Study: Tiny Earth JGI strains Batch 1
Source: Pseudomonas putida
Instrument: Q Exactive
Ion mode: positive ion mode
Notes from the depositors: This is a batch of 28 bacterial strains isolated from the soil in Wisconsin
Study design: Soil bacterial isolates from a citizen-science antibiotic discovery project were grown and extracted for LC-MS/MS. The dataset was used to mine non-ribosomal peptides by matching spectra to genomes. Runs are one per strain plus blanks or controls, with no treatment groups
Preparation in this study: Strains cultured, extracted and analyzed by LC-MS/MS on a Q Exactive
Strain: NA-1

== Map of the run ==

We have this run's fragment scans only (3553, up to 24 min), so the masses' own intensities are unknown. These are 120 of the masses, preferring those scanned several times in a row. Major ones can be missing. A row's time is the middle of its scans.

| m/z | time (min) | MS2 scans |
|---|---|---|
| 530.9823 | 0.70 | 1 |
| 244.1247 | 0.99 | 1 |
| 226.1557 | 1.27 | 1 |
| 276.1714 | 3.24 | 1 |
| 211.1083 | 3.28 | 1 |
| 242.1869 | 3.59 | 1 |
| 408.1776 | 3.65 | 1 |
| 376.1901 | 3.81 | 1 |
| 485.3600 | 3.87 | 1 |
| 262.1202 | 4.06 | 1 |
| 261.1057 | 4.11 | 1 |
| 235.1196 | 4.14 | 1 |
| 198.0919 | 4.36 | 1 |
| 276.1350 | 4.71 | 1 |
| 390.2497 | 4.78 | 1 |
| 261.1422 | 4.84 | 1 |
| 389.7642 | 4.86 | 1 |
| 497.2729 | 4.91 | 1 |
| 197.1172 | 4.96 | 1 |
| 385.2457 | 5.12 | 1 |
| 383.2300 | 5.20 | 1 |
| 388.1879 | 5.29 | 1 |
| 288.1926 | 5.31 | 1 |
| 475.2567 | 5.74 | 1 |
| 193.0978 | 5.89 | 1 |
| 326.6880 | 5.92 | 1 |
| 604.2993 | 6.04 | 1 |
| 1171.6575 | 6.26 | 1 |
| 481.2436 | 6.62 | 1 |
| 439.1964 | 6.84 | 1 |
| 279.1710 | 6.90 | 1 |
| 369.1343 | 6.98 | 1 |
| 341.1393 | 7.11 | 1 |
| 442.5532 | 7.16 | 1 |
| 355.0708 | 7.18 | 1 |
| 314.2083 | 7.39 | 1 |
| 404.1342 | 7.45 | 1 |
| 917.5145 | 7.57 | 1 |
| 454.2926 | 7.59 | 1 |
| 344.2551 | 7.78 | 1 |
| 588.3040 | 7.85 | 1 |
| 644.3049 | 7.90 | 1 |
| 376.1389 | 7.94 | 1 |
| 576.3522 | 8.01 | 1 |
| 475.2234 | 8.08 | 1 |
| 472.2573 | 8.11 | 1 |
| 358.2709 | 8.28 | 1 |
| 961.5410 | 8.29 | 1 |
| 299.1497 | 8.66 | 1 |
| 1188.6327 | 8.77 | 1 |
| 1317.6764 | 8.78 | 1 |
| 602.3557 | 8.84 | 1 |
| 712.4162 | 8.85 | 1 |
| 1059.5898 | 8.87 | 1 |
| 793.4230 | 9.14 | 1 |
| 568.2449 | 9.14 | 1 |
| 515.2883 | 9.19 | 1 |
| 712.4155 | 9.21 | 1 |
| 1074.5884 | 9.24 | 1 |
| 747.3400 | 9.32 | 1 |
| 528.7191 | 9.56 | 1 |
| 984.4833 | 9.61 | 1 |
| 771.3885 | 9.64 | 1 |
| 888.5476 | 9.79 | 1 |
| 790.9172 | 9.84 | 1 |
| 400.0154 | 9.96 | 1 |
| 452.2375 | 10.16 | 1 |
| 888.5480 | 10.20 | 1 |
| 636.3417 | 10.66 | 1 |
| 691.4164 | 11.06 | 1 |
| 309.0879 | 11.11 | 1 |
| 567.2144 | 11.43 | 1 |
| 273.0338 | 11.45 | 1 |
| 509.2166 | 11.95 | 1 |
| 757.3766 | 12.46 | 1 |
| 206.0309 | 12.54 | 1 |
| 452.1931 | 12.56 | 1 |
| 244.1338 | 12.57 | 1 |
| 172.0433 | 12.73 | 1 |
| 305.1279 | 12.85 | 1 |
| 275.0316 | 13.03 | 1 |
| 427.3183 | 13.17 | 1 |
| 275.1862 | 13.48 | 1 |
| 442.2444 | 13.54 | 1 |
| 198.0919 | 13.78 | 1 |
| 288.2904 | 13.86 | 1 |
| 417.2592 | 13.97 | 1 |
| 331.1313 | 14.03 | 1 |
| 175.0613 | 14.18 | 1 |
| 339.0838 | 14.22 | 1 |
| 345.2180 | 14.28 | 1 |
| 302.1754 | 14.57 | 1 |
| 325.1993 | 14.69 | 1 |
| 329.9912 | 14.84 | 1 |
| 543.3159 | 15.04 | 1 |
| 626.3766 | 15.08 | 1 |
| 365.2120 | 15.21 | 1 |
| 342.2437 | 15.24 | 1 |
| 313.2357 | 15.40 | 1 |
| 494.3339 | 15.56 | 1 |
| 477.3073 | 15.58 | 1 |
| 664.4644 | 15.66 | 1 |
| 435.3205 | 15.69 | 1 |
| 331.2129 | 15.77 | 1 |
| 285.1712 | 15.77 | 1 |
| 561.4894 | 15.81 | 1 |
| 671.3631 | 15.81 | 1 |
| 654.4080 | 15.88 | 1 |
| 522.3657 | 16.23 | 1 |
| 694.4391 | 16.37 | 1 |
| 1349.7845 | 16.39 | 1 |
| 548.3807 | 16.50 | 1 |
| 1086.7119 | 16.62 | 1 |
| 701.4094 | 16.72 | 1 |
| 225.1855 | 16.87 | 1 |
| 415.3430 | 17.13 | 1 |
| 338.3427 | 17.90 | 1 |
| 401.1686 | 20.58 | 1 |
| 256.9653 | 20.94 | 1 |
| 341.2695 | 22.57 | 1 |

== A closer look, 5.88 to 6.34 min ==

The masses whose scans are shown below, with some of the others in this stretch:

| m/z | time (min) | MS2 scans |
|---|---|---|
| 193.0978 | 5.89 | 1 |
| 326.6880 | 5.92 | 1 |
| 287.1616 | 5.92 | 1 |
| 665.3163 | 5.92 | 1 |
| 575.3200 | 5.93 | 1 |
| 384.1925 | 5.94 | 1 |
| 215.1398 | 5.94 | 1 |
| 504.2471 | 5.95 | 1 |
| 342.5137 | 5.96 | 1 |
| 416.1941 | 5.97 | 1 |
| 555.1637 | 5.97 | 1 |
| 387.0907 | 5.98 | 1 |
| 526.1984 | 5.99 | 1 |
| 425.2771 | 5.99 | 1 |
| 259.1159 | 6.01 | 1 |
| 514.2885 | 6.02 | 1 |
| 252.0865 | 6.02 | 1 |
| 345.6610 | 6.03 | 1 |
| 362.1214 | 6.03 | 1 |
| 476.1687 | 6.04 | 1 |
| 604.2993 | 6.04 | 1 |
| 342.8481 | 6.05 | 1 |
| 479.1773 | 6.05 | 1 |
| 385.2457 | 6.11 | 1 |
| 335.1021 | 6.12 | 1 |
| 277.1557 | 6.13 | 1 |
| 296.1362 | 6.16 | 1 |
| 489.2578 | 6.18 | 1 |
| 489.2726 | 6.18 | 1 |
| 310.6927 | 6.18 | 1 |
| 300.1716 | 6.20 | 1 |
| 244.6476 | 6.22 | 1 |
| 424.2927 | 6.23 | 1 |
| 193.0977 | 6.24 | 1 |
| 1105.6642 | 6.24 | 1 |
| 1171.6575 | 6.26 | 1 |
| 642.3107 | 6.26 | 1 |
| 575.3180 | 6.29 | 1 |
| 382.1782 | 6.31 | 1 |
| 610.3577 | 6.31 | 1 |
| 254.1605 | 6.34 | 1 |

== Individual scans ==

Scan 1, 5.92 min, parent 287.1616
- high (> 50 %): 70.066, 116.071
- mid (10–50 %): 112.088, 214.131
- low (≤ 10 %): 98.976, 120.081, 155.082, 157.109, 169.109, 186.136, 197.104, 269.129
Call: Ion formula probably C13H23N2O5+.

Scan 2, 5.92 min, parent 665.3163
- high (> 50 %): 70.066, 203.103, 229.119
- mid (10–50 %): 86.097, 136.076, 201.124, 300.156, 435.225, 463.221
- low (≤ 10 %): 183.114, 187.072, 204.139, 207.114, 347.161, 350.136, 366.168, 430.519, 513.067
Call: Likely formula C30H44N6O11 ([M+H]+, ion C30H45N6O11+).
Structure candidates for C30H44N6O11 [M+H]+, most likely first: CC(C)CC(N)C(=O)NC(CC(=O)O)C(=O)NC(C)C(=O)NC(Cc1ccc(O)cc1)C(=O)N1CCCC1C(=O)NC(CO)C(=O)O (in silico): 14%; something else: 86%

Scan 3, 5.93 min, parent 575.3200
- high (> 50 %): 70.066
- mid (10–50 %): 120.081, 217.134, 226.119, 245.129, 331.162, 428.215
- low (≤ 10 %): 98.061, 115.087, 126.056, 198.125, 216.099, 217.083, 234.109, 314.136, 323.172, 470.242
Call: Ion formula probably C26H44N6NaO7+. This ion alone may not settle the call.

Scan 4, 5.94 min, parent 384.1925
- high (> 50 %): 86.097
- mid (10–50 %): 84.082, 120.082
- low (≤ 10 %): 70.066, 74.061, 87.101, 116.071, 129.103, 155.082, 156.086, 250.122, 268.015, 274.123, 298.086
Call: Ion formula probably C21H26N3O4+.

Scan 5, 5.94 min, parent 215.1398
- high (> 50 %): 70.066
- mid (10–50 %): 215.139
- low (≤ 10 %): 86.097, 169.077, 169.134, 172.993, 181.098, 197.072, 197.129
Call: Likely formula C10H18N2O3 ([M+H]+, ion C10H19N2O3+).

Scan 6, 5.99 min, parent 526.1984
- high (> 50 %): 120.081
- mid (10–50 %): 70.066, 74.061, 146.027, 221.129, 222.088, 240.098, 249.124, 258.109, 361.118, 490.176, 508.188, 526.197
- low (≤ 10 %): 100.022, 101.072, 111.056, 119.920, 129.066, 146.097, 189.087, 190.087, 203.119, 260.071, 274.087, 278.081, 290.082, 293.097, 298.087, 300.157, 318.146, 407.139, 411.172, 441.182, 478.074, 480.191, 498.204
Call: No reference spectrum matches. No confident formula. Losses from the precursor: H2O to 508.188. Small ions: 146.097 C10H12N+, 120.081 C8H10N+. Possible markers: 120.081 (phenylalanine immonium).

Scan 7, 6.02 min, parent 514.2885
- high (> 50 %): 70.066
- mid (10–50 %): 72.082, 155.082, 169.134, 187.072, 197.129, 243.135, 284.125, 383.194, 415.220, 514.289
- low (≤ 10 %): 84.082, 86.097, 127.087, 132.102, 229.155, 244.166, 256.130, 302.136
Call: Likely formula C23H39N5O8 ([M+H]+, ion C23H40N5O8+).
Structure candidates for C23H39N5O8 [M+H]+, most likely first: CC(C)CC(NC(=O)C(CCC(=O)O)NC(=O)CNC(=O)C1CCCN1C(=O)C(N)C(C)C)C(=O)O (in silico): 9%; CCC(C)C(NC(=O)C(CCC(=O)O)NC(=O)CNC(=O)C1CCCN1C(=O)C(N)C(C)C)C(=O)O (in silico): 4%; something else: 87%

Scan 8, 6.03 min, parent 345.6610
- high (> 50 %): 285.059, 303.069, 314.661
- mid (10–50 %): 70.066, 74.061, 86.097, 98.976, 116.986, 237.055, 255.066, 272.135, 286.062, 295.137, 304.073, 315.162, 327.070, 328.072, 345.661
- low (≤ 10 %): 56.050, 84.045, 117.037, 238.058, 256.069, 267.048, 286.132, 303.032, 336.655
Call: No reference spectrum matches. No confident formula. Small ions: 86.097 C5H12N+, 74.061 C3H8NO+.

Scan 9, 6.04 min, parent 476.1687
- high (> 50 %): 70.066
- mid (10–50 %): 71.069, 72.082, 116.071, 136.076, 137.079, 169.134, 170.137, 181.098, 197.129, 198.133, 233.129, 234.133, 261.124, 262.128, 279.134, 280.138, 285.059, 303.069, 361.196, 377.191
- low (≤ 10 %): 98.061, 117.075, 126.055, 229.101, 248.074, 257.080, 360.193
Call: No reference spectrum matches. No confident formula. Small ions: 169.134 C9H17N2O+, 136.076 C8H10NO+, 116.071 C5H10NO2+, 98.061 C5H8NO+. Possible markers: 136.076 (tyrosine immonium).

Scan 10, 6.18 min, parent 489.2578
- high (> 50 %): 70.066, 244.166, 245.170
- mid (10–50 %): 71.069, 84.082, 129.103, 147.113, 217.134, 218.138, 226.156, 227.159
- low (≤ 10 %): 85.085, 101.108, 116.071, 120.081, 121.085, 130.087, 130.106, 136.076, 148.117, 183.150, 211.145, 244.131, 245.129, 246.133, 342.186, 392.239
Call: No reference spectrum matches. No confident formula. Small ions: 147.113 C6H15N2O2+, 130.087 C6H12NO2+, 129.103 C6H13N2O+, 120.081 C8H10N+, 84.082 C5H10N+. Possible markers: 84.082 (lysine or pipecolate immonium).

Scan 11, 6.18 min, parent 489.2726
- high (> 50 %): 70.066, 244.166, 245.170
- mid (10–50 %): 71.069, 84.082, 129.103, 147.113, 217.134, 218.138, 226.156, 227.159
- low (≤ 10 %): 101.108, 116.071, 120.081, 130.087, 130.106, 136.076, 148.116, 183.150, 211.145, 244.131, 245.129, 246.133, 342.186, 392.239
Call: Likely formula C25H36N4O6 ([M+H]+, ion C25H37N4O6+). A better scan would help confirm this.
Structure candidates for C25H36N4O6 [M+H]+, most likely first: CC(C)CC(N)C(=O)N1CCCC1C(=O)NC(Cc1ccc(O)cc1)C(=O)N1CCCC1C(=O)O: 27%; CCC(C)C(N)C(=O)N1CCCC1C(=O)NC(Cc1ccc(O)cc1)C(=O)N1CCCC1C(=O)O (in silico): 4%; something else: 69%

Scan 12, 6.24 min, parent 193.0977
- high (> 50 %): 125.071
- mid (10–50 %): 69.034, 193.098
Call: Likely formula C10H12N2O2 ([M+H]+, ion C10H13N2O2+).
Structure candidates for C10H12N2O2 [M+H]+, most likely first: Azetidomonamide B, CC=CC(=O)NC1=CC(=O)C2CCN12: 13%; something else: 87%

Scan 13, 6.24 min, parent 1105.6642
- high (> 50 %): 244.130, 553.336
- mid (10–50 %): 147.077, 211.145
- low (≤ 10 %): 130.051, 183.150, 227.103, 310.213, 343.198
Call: Composition C52H89N12O14+; not identified further.

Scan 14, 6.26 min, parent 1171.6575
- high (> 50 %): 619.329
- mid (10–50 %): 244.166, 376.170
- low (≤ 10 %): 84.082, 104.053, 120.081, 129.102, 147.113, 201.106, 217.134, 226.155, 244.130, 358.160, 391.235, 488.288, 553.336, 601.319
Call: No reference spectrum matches. No confident formula. Small ions: 147.113 C6H15N2O2+, 120.081 C8H10N+.

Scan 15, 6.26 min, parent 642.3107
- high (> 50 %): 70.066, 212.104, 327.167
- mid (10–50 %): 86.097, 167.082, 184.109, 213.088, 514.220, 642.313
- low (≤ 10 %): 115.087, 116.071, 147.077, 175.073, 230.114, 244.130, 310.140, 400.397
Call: Likely formula C27H43N7O11 ([M+H]+, ion C27H44N7O11+).

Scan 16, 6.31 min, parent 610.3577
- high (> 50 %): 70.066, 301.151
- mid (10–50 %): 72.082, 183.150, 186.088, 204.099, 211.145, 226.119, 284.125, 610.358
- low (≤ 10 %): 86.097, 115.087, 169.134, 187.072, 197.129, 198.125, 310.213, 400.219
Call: Likely formula C28H47N7O8 ([M+H]+, ion C28H48N7O8+). Class: Polypeptides.

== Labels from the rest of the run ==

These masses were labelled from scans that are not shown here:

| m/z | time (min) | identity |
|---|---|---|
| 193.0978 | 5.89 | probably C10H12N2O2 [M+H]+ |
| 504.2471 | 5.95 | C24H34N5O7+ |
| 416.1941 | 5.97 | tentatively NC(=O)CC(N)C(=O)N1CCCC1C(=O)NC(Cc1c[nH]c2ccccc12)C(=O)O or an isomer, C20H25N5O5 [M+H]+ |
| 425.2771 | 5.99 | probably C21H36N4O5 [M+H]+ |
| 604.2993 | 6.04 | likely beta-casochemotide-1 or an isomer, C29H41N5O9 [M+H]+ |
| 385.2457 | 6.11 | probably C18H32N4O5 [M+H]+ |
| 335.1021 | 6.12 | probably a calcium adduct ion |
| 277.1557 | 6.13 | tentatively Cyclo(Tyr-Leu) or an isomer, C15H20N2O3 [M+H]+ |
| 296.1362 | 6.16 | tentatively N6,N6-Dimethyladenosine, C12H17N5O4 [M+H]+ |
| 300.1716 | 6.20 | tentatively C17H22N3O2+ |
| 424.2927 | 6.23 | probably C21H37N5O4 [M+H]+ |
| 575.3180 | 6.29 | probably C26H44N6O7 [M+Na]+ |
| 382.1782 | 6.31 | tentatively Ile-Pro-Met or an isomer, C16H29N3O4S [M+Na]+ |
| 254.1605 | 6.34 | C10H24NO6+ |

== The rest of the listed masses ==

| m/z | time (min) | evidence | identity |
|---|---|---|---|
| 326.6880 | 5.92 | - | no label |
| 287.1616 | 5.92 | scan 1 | tentatively C13H23N2O5+ |
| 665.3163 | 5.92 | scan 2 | probably C30H44N6O11 [M+H]+ |
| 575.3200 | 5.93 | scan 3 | tentatively C26H44N6NaO7+ |
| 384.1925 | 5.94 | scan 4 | tentatively C21H26N3O4+ |
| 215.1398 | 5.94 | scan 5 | probably C10H18N2O3 [M+H]+ |
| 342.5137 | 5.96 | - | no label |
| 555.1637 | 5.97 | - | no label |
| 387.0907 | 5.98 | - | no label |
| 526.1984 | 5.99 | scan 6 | no label |
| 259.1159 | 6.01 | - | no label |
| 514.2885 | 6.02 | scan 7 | probably C23H39N5O8 [M+H]+ |
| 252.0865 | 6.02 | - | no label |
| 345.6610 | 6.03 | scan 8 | no label |
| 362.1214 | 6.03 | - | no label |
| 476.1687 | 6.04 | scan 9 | no label |
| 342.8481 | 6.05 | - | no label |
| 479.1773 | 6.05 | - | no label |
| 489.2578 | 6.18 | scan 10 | no label |
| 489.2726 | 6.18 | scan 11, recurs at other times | probably C25H36N4O6 [M+H]+ (perhaps background, or a peak's tail) |
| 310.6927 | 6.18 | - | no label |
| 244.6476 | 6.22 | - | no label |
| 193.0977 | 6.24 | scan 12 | probably C10H12N2O2 [M+H]+ |
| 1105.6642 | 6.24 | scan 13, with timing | probably [2M+H]+ of the molecule that gives 575.3180 (C26H44N6O7) |
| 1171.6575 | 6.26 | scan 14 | no label |
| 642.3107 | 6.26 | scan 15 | probably C27H43N7O11 [M+H]+ |
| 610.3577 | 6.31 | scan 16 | probably C28H47N7O8 [M+H]+ |

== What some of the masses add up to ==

- At 6.29 min, 2 masses probably come from one molecule, C26H44N6O7: 575.3180 [M+Na]+ and 1105.6642 [2M+H]+.